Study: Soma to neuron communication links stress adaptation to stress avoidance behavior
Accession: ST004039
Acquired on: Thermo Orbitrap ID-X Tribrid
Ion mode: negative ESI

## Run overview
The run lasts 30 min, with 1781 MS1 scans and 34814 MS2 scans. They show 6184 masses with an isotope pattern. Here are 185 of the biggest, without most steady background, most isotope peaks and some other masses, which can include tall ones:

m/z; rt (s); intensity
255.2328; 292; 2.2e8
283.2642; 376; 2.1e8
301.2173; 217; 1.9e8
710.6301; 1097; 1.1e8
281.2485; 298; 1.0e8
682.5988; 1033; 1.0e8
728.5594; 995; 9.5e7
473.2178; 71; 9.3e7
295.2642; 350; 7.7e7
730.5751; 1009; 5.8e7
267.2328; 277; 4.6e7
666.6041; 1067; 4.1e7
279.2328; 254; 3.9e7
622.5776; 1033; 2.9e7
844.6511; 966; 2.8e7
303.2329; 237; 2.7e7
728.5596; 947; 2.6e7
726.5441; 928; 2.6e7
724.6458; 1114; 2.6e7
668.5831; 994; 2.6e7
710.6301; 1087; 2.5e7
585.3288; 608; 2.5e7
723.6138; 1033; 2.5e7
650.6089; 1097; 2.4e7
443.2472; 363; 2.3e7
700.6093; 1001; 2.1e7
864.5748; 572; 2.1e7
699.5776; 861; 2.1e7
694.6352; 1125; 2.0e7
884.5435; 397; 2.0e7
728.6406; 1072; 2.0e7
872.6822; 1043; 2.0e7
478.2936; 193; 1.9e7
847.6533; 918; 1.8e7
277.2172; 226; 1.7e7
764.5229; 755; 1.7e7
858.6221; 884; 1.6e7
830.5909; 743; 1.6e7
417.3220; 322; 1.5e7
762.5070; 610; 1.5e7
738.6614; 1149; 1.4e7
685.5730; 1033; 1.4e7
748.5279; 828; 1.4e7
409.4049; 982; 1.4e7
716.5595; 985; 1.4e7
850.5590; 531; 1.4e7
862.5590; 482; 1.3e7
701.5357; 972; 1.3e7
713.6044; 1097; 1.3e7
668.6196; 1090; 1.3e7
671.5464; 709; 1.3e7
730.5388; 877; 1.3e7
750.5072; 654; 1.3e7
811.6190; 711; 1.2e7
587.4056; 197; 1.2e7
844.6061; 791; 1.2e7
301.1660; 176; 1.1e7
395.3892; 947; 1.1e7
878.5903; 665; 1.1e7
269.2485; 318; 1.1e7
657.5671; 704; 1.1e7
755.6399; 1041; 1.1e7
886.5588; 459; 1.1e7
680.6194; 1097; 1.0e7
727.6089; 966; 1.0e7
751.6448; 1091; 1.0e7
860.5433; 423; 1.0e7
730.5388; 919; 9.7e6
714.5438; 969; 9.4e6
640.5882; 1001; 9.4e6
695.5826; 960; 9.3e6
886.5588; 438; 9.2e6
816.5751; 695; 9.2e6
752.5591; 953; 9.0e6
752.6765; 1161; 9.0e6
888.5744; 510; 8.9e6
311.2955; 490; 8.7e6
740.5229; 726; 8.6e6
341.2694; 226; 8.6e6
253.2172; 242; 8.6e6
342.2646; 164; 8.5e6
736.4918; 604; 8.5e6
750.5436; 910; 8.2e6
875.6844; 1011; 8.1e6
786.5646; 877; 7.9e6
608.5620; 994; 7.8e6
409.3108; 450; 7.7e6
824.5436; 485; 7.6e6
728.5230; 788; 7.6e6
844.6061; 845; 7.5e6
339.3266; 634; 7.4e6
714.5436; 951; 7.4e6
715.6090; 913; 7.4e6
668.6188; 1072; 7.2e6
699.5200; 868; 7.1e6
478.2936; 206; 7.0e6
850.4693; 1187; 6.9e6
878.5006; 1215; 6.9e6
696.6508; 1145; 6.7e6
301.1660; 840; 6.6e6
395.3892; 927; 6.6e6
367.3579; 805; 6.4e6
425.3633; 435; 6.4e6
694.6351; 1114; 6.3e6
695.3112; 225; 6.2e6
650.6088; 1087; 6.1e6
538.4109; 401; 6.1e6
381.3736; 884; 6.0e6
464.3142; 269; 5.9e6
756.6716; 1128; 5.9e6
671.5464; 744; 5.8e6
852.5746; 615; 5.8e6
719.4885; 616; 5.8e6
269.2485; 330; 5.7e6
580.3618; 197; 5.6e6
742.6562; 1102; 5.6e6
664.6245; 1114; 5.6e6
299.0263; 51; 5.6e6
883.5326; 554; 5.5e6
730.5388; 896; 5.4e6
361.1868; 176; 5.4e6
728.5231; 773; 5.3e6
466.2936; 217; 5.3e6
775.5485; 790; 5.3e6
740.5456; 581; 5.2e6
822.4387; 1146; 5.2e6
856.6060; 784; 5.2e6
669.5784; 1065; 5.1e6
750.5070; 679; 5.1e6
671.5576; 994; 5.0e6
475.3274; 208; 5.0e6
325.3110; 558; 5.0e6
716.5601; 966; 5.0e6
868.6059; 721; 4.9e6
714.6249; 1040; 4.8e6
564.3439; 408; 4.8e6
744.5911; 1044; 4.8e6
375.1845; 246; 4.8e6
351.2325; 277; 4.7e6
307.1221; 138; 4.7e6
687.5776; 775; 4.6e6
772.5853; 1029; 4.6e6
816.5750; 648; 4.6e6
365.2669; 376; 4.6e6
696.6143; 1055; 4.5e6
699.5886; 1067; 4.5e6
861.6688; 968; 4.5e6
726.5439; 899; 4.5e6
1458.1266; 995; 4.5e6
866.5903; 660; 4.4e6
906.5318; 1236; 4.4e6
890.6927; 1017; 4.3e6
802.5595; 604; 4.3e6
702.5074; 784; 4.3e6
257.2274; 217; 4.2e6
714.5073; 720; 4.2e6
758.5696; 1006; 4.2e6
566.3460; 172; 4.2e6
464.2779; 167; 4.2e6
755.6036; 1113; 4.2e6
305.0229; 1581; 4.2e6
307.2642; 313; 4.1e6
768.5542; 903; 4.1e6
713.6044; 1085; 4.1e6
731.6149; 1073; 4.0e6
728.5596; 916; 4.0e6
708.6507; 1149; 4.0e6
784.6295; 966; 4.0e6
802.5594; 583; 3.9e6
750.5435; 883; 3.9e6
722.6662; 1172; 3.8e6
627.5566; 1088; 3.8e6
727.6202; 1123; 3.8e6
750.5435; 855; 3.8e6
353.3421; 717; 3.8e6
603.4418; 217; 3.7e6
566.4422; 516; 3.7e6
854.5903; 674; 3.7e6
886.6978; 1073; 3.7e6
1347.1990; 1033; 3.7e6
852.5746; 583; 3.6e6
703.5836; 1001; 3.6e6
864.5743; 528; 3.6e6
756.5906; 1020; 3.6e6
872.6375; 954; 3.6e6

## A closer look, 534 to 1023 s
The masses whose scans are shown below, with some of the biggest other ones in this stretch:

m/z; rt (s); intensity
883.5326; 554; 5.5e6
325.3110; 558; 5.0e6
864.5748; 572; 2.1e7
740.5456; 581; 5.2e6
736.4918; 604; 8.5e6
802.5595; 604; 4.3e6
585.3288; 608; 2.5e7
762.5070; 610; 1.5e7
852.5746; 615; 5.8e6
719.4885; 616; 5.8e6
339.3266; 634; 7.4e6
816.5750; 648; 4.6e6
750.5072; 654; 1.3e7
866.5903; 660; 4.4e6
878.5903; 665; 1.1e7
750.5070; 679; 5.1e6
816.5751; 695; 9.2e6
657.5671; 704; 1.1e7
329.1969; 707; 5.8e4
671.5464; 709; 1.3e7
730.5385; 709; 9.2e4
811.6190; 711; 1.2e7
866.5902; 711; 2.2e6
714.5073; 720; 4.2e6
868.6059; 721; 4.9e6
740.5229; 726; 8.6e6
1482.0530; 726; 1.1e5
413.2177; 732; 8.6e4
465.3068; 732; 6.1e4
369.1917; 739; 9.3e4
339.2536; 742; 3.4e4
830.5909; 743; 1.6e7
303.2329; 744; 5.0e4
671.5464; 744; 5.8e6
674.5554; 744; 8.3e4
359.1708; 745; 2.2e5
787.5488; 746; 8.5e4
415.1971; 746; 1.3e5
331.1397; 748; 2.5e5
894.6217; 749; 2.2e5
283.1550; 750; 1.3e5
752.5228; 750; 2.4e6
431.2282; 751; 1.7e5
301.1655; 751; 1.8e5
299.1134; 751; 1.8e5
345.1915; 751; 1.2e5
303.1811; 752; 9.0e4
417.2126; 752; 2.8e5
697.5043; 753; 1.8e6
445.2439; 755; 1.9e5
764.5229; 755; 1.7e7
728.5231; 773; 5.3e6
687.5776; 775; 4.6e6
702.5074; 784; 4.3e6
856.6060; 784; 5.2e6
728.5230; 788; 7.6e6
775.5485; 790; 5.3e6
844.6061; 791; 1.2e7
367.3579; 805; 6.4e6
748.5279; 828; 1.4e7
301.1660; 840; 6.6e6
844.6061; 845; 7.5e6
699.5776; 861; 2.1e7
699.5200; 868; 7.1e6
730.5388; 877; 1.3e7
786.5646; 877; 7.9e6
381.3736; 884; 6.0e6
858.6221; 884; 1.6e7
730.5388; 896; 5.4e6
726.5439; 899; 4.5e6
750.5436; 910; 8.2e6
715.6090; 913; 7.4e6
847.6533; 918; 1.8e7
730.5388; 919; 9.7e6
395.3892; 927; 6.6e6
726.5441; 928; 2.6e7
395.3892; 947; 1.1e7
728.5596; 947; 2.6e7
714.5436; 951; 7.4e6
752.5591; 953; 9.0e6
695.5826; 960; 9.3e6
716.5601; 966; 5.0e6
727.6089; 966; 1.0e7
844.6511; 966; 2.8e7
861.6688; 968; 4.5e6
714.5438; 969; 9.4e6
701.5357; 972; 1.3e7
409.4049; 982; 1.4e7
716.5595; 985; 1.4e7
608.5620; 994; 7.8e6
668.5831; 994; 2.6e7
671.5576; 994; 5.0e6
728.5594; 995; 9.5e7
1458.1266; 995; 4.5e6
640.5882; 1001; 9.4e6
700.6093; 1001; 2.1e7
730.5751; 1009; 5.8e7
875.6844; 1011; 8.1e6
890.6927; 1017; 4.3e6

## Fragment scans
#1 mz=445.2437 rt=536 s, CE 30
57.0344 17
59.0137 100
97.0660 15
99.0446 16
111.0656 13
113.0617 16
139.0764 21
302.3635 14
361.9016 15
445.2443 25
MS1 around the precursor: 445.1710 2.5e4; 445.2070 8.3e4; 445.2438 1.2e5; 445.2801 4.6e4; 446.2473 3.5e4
Best ion formula, uncertain: C22H37O9-. A better scan would help confirm this. The spectrum may be mixed.
Peak formulas, by exact mass:
- 57.0344 = C3H5O-
- 59.0137 = C2H3O2-
- 97.0660 = C6H9O-
- 99.0446 = C5H7O2-
- 113.0617 = C6H9O2-
- 139.0764 = C8H11O2-
- 445.2443 = C22H37O9- precursor

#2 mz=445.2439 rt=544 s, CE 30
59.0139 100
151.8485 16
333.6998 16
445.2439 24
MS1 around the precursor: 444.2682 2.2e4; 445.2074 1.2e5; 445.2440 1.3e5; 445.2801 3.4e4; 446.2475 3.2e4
Best ion formula, uncertain: C22H37O9-. A better scan would help confirm this. The spectrum may be mixed.
Peak formulas, by exact mass:
- 59.0139 = C2H3O2-
- 445.2439 = C22H37O9- precursor

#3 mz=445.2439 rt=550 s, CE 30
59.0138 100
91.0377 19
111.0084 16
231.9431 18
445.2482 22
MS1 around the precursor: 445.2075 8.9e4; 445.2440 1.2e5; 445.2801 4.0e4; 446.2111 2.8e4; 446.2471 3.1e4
Best ion formula, uncertain: C22H37O9-. A better scan would help confirm this. The spectrum may be mixed.
Peak formulas, by exact mass:
- 59.0138 = C2H3O2-
- 111.0084 = C5H3O3-
- 445.2482 = C22H37O9- precursor

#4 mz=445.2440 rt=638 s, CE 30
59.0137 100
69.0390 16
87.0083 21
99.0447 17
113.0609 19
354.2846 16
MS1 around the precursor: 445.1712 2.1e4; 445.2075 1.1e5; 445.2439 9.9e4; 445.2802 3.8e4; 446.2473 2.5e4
Best ion formula, uncertain: C22H37O9-. The spectrum may be mixed.
Peak formulas, by exact mass:
- 59.0137 = C2H3O2-
- 87.0083 = C3H3O3-
- 99.0447 = C5H7O2-
- 113.0609 = C6H9O2-

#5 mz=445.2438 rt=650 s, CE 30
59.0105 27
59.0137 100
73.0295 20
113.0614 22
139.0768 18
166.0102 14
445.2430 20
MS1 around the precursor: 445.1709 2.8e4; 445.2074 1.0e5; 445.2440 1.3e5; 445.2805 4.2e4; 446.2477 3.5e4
Best ion formula, uncertain: C22H37O9-. A better scan would help confirm this. The spectrum may be mixed.
Peak formulas, by exact mass:
- 59.0137 = C2H3O2-
- 73.0295 = C3H5O2-
- 113.0614 = C6H9O2-
- 139.0768 = C8H11O2-
- 445.2430 = C22H37O9- precursor

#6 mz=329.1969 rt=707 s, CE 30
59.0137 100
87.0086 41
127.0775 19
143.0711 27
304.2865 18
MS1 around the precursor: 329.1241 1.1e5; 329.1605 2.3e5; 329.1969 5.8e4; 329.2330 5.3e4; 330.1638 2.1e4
Ion formula C17H29O6-; adduct and structure open.
Peak formulas, by exact mass:
- 59.0137 = C2H3O2-
- 87.0086 = C3H3O3-
- 143.0711 = C7H11O3- (C10H18O3 lost)

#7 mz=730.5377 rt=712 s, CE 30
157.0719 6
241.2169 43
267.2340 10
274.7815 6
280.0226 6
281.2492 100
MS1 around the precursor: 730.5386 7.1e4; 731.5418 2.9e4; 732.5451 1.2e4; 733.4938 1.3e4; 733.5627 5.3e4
Likely formula C40H78NO8P ([M-H]-, ion C40H77NO8P-). Class: Glycerophospholipids.
Peak formulas, by exact mass:
- 241.2169 = C15H29O2-
- 280.0226 = C8H11NO8P-
- 281.2492 = C18H33O2-
Possible structures for C40H78NO8P [M-H]- (probability):
- PE-NMe2(18:1(11Z)/15:0), CCCCCCC=CCCCCCCCCCC(=O)OCC(COP(=O)(O)OCCN(C)C)OC(=O)CCCCCCCCCCCCCC, p=23%
- PE-NMe2(15:0/18:1(11Z)), CCCCCCC=CCCCCCCCCCC(=O)OC(COC(=O)CCCCCCCCCCCCCC)COP(=O)(O)OCCN(C)C, p=19%
- other, p=58%

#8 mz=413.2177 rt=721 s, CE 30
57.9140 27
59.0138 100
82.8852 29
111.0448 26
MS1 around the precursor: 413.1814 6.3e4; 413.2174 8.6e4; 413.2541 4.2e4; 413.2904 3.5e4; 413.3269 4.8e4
Ion formula C21H33O8-; adduct and structure open.
Peak formulas, by exact mass:
- 59.0138 = C2H3O2-
- 111.0448 = C6H7O2-

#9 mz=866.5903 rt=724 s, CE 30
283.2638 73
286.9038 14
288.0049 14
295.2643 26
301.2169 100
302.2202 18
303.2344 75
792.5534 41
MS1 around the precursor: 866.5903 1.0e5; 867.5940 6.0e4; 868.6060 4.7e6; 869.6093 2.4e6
The fragments point to phosphatidylcholine: PC 18:0_20:5, C46H82NO8P, [M+CH3COO]-.
Peak formulas, by exact mass:
- 283.2638 = C18H35O2-
- 288.0049 = C10H9O8P-•
- 295.2643 = C19H35O2-
- 301.2169 = C20H29O2-
- 792.5534 = C45H79NO8P- (C3H6O2 lost)

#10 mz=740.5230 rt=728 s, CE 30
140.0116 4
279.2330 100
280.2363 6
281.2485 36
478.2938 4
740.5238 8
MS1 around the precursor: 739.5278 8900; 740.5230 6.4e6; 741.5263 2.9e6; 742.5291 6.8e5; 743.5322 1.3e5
PE 18:1_18:2, C41H76NO8P, [M-H]-; phosphatidylethanolamine by its class-specific fragments.
Peak formulas, by exact mass:
- 279.2330 = C18H31O2-
- 281.2485 = C18H33O2-
- 740.5238 = C41H75NO8P- precursor

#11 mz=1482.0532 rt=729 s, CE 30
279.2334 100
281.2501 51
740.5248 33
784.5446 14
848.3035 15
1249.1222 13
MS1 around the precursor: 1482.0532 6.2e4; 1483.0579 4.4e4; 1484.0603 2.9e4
Appears at about the same time as scan 10, and together they fit one molecule, C41H76NO8P, as [M-H]- there and [2M-H]- here. So this ion is probably C82H151N2O16P2-.
Peak formulas, by exact mass:
- 279.2334 = C18H31O2-

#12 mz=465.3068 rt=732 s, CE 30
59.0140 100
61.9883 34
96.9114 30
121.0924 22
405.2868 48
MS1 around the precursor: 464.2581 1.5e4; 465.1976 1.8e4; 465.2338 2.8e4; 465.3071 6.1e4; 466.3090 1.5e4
Mass differences fit C2H4O2 to 405.2868. The spectrum may be mixed.

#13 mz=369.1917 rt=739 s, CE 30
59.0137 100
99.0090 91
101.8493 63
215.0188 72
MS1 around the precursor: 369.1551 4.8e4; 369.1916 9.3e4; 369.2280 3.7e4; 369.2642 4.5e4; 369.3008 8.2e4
Best ion formula, uncertain: C19H29O7-. The spectrum may be mixed.
Peak formulas, by exact mass:
- 59.0137 = C2H3O2-
- 99.0090 = C4H3O3-
- 215.0188 = C8H7O7- (C11H22 lost)

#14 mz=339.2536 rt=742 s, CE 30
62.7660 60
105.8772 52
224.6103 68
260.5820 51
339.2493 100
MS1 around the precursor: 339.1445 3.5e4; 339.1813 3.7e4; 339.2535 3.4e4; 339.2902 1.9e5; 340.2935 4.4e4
Best ion formula, uncertain: C20H35O4-. This ion alone may not settle the call. The spectrum may be mixed.

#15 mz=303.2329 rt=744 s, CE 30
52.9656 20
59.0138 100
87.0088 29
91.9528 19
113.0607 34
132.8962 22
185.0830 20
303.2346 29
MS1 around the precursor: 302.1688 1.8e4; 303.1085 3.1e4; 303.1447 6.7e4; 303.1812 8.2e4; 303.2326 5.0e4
Best ion formula, uncertain: C20H31O2-. May be an in-source fragment. The spectrum may be mixed.
Peak formulas, by exact mass:
- 59.0138 = C2H3O2-
- 113.0607 = C6H9O2- (C14H22 lost)
- 303.2346 = C20H31O2- precursor

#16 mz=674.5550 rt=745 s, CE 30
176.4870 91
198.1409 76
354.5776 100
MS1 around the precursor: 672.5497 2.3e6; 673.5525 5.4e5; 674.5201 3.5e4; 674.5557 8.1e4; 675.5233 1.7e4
Best ion formula, uncertain: C38H76NO8-. This ion alone may not settle the call. Some main peaks are unassigned, so the spectrum may be mixed.

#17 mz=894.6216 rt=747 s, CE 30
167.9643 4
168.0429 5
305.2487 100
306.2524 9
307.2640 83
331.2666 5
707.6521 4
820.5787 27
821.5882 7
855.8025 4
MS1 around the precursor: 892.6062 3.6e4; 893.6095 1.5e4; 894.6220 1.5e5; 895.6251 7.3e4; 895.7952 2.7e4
Likely formula C48H86NO8P ([M+CH3COO]-, ion C50H89NO10P-). Class: Glycerophospholipids.
Peak formulas, by exact mass:
- 168.0429 = C4H11NO4P-
- 305.2487 = C20H33O2-
- 307.2640 = C20H35O2-

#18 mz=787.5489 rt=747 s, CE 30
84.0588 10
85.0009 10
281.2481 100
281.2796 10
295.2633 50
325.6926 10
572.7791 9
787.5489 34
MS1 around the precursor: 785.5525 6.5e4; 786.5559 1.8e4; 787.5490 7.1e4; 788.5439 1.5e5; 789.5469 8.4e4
Best ion formula, uncertain: C43H80O10P-.
Peak formulas, by exact mass:
- 281.2481 = C18H33O2-
- 295.2633 = C19H35O2-
- 787.5489 = C43H80O10P- precursor

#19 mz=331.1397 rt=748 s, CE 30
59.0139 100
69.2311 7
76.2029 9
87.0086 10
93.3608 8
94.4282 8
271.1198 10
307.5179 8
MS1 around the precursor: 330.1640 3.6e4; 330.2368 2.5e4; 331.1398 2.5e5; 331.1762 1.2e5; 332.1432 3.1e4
Ion formula C15H23O8-; adduct and structure open.
Peak formulas, by exact mass:
- 59.0139 = C2H3O2-
- 87.0086 = C3H3O3-

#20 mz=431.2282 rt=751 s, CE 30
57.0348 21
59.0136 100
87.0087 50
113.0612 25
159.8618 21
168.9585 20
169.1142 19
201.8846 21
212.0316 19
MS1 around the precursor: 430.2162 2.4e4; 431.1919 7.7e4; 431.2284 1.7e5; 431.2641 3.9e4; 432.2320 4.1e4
Ion formula C21H35O9-; adduct and structure open.
Peak formulas, by exact mass:
- 57.0348 = C3H5O-
- 59.0136 = C2H3O2-
- 87.0087 = C3H3O3-
- 113.0612 = C6H9O2-
- 212.0316 = C9H8O6-•

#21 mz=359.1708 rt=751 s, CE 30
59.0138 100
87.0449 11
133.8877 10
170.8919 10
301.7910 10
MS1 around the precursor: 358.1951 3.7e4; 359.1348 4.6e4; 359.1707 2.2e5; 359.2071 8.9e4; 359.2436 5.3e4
Ion formula C17H27O8-; adduct and structure open.
Peak formulas, by exact mass:
- 59.0138 = C2H3O2-
- 87.0449 = C4H7O2-

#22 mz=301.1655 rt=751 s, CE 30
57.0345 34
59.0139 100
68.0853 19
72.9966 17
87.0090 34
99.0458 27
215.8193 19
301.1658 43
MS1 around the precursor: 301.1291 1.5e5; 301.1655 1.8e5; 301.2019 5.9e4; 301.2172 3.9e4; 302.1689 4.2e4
Ion formula C15H25O6-; adduct and structure open.
Peak formulas, by exact mass:
- 57.0345 = C3H5O-
- 59.0139 = C2H3O2-
- 87.0090 = C3H3O3-
- 99.0458 = C5H7O2-
- 301.1658 = C15H25O6- precursor

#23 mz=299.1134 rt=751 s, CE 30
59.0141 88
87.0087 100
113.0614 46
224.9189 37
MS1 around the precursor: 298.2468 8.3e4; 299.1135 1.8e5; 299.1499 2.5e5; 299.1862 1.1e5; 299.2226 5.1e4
Ion formula C14H19O7-; adduct and structure open.
Peak formulas, by exact mass:
- 59.0141 = C2H3O2-
- 87.0087 = C3H3O3-
- 113.0614 = C6H9O2- (C8H10O5 lost)

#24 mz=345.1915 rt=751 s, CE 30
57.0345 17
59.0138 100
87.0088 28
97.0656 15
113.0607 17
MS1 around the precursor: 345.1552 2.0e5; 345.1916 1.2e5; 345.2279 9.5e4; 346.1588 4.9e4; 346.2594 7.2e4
Ion formula C17H29O7-; adduct and structure open.
Peak formulas, by exact mass:
- 57.0345 = C3H5O-
- 59.0138 = C2H3O2-
- 87.0088 = C3H3O3-
- 97.0656 = C6H9O-
- 113.0607 = C6H9O2-

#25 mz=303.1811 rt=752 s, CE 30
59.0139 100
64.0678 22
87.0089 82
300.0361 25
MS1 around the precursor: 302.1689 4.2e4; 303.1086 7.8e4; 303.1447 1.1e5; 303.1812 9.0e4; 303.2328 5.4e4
Ion formula C15H27O6-; adduct and structure open.
Peak formulas, by exact mass:
- 59.0139 = C2H3O2-
- 87.0089 = C3H3O3-

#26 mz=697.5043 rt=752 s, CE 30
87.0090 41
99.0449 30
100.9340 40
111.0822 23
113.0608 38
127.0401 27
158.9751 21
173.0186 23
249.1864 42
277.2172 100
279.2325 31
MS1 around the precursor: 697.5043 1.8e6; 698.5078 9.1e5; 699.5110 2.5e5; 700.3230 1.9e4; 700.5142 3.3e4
C43H69O7- fits the precursor's mass; [M-H]- of C43H70O7. Structure not assigned.
Peak formulas, by exact mass:
- 87.0090 = C3H3O3-
- 99.0449 = C5H7O2-
- 111.0822 = C7H11O-
- 113.0608 = C6H9O2-
- 127.0401 = C6H7O3-
- 249.1864 = C16H25O2-
- 277.2172 = C18H29O2-
- 279.2325 = C18H31O2-

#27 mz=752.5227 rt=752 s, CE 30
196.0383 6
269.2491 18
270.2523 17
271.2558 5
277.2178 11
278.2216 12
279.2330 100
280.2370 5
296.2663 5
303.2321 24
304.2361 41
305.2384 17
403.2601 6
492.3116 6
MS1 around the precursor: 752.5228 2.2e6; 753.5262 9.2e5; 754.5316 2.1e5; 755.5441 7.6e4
[M-H]- of PE 17:0_20:4, C42H76NO8P (rule-based lipid annotation).
Peak formulas, by exact mass:
- 196.0383 = C5H11NO5P-
- 269.2491 = C17H33O2-
- 277.2178 = C18H29O2-
- 279.2330 = C18H31O2-
- 303.2321 = C20H31O2-

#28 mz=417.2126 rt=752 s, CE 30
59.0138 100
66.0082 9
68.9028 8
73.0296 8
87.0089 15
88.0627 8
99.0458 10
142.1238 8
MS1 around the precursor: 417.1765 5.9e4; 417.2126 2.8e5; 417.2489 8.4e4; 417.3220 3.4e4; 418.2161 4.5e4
Ion formula C20H33O9-; adduct and structure open.
Peak formulas, by exact mass:
- 59.0138 = C2H3O2-
- 73.0296 = C3H5O2-
- 87.0089 = C3H3O3-
- 99.0458 = C5H7O2-

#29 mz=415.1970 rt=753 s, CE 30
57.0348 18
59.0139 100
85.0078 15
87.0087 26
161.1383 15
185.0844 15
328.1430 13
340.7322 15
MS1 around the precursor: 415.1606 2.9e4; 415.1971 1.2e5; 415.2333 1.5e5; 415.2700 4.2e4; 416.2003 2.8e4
Ion formula C20H31O9-; adduct and structure open.
Peak formulas, by exact mass:
- 57.0348 = C3H5O-
- 59.0139 = C2H3O2-
- 87.0087 = C3H3O3-

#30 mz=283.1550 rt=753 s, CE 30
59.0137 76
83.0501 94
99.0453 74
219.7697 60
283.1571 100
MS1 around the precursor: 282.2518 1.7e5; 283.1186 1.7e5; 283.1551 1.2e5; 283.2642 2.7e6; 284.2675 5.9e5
Ion formula C15H23O5-; adduct and structure open.
Peak formulas, by exact mass:
- 59.0137 = C2H3O2-
- 83.0501 = C5H7O-
- 99.0453 = C5H7O2- (C10H16O3 lost)
- 283.1571 = C15H23O5- precursor

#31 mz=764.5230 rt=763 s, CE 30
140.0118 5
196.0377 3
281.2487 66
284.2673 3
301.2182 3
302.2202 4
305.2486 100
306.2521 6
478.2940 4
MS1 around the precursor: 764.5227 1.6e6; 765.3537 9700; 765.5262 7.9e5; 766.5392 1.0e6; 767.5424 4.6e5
Ion formula C43H75NO8P-; adduct and structure open. Class: Glycerophospholipids.
Peak formulas, by exact mass:
- 140.0118 = C2H7NO4P-
- 281.2487 = C18H33O2-
- 305.2486 = C20H33O2-
- 478.2940 = C23H45NO7P-

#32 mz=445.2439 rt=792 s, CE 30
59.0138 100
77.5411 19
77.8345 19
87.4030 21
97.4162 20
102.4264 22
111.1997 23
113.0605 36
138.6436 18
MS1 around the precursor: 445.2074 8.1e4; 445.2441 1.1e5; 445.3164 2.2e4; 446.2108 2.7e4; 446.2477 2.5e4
Best ion formula, uncertain: C22H37O9-. Some main peaks are unassigned, so the spectrum may be mixed. The spectrum may be mixed.

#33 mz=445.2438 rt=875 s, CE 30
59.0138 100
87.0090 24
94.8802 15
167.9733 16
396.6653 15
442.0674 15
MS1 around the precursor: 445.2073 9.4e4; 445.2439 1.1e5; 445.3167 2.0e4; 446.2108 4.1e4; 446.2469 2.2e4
Best ion formula, uncertain: C22H37O9-. The spectrum may be mixed.
Peak formulas, by exact mass:
- 59.0138 = C2H3O2-
- 87.0090 = C3H3O3-

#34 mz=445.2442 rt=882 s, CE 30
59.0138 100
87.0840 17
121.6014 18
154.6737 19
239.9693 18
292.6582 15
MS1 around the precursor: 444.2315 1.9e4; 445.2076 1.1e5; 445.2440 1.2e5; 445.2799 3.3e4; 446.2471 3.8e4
Best ion formula, uncertain: C22H37O9-. A better scan would help confirm this. The spectrum may be mixed.
Peak formulas, by exact mass:
- 59.0138 = C2H3O2-

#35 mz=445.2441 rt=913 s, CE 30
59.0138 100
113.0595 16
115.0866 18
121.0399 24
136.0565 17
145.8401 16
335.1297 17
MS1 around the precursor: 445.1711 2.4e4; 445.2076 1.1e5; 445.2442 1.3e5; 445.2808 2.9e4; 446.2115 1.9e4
Best ion formula, uncertain: C22H37O9-. A better scan would help confirm this. The spectrum may be mixed.

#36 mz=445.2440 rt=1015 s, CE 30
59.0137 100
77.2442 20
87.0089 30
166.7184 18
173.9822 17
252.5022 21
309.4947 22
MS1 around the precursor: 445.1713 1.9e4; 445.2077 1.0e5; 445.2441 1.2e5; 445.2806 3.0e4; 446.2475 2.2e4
Best ion formula, uncertain: C22H37O9-. A better scan would help confirm this. The spectrum may be mixed.
Peak formulas, by exact mass:
- 59.0137 = C2H3O2-
- 87.0089 = C3H3O3-

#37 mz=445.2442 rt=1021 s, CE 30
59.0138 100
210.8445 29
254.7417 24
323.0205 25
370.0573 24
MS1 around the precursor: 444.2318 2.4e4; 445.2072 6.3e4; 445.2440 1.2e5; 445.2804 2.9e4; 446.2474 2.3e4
Ion formula C22H37O9-; adduct and structure open. A better scan would help confirm this. Some main peaks are unassigned, so the spectrum may be mixed. The spectrum may be mixed.

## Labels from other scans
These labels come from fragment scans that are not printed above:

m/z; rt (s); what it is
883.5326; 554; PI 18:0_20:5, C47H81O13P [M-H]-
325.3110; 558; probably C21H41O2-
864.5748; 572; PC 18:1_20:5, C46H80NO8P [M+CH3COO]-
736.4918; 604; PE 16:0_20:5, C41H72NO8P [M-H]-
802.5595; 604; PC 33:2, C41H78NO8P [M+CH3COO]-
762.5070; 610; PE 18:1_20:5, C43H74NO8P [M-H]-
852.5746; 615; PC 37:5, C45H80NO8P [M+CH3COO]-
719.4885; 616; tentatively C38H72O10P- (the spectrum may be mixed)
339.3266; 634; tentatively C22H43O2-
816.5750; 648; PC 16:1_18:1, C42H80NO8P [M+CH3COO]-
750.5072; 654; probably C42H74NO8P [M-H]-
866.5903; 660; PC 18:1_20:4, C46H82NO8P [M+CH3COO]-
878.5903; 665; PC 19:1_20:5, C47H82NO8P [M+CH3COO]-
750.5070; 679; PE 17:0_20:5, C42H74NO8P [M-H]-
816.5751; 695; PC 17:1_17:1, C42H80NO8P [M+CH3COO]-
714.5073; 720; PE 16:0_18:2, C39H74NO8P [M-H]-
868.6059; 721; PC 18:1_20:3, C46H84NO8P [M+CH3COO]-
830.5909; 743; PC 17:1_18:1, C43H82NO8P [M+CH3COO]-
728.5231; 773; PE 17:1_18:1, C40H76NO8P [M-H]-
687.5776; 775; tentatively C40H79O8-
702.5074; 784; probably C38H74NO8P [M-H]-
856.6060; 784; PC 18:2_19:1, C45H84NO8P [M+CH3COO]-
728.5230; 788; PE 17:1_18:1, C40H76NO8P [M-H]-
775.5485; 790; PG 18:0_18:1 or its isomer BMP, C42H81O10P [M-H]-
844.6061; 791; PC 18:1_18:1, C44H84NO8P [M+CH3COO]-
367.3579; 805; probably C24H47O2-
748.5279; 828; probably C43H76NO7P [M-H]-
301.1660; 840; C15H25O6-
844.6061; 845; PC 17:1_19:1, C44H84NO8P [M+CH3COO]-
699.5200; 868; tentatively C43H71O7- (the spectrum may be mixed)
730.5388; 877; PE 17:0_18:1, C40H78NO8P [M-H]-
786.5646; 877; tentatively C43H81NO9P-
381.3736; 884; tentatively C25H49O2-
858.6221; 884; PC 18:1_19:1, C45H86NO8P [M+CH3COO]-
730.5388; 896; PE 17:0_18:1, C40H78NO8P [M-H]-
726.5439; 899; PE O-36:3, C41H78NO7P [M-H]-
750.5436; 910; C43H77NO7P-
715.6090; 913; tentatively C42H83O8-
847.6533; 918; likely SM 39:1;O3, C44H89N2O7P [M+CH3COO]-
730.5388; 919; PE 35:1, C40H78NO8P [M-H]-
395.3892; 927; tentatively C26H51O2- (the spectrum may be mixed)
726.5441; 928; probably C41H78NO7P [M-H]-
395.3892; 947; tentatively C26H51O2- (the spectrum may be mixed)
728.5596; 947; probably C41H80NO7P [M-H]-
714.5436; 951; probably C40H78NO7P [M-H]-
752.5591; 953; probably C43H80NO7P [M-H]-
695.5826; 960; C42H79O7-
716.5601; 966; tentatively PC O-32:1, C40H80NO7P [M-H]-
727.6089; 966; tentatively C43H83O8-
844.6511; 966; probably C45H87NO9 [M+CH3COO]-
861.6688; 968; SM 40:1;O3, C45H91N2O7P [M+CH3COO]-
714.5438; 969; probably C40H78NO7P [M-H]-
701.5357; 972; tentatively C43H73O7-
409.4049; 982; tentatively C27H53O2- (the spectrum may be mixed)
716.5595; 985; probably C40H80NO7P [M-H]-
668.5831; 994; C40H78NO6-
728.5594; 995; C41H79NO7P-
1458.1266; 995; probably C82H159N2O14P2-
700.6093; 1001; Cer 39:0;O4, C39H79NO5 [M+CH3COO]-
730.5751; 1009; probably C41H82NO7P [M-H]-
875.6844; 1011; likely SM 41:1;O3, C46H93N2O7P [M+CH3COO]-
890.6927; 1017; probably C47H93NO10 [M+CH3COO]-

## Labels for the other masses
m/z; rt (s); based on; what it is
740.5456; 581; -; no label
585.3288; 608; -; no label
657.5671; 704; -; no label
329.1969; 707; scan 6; C17H29O6-
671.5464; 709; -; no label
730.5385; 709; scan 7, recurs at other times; probably C40H78NO8P [M-H]- (perhaps background, or a peak's tail)
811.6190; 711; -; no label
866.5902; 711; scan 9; PC 18:0_20:5, C46H82NO8P [M+CH3COO]-
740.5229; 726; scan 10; PE 18:1_18:2, C41H76NO8P [M-H]-
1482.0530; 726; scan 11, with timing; probably [2M-H]- of the molecule that gives 740.5229 (PE 18:1_18:2)
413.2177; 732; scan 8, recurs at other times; C21H33O8- (perhaps background, or a peak's tail)
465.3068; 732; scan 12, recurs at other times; no label (perhaps background, or a peak's tail)
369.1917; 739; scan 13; tentatively C19H29O7- (the spectrum may be mixed)
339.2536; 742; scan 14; tentatively C20H35O4- (the spectrum may be mixed)
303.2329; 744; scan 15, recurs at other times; tentatively C20H31O2- (the spectrum may be mixed) (perhaps background, or a peak's tail)
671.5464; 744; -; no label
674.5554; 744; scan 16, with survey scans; probably an isotope peak of 671.5464, and not the ion that its scan alone suggests
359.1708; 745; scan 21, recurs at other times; C17H27O8- (perhaps background, or a peak's tail)
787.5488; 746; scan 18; tentatively C43H80O10P-
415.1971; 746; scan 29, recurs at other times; C20H31O9- (perhaps background, or a peak's tail)
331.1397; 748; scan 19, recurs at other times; C15H23O8- (perhaps background, or a peak's tail)
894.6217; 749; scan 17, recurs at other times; probably C48H86NO8P [M+CH3COO]- (perhaps background, or a peak's tail)
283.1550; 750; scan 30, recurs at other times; C15H23O5- (perhaps background, or a peak's tail)
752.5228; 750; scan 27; PE 17:0_20:4, C42H76NO8P [M-H]-
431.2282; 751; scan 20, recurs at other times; C21H35O9- (perhaps background, or a peak's tail)
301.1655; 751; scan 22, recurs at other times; C15H25O6- (perhaps background, or a peak's tail)
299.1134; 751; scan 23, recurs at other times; C14H19O7- (perhaps background, or a peak's tail)
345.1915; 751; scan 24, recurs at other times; C17H29O7- (perhaps background, or a peak's tail)
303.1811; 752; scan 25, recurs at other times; C15H27O6- (perhaps background, or a peak's tail)
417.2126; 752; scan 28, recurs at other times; C20H33O9- (perhaps background, or a peak's tail)
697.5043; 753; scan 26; probably C43H70O7 [M-H]-
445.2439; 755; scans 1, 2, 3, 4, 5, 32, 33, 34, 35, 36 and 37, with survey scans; probably an isotope peak of 443.2472, and not the ion that its scan alone suggests
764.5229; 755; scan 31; C43H75NO8P-
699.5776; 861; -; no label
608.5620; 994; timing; probably [M-H]- of the molecule that gives 668.5831 (C38H75NO4)
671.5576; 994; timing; probably [M+NO3]- of the molecule that gives 668.5831 (C38H75NO4)
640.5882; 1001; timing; probably [M-H]- of the molecule that gives 700.6093 (Cer 39:0;O4)

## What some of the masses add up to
- At 726 s, 2 masses probably come from one molecule, PE 18:1_18:2 (C41H76NO8P): 740.5229 [M-H]- and 1482.0530 [2M-H]-.
- At 994 s, 3 masses probably come from one molecule, C38H75NO4: 668.5831 [M+CH3COO]-, 608.5620 [M-H]- and 671.5576 [M+NO3]-.
- At 1001 s, 2 masses probably come from one molecule, Cer 39:0;O4 (C39H79NO5): 700.6093 [M+CH3COO]- and 640.5882 [M-H]-.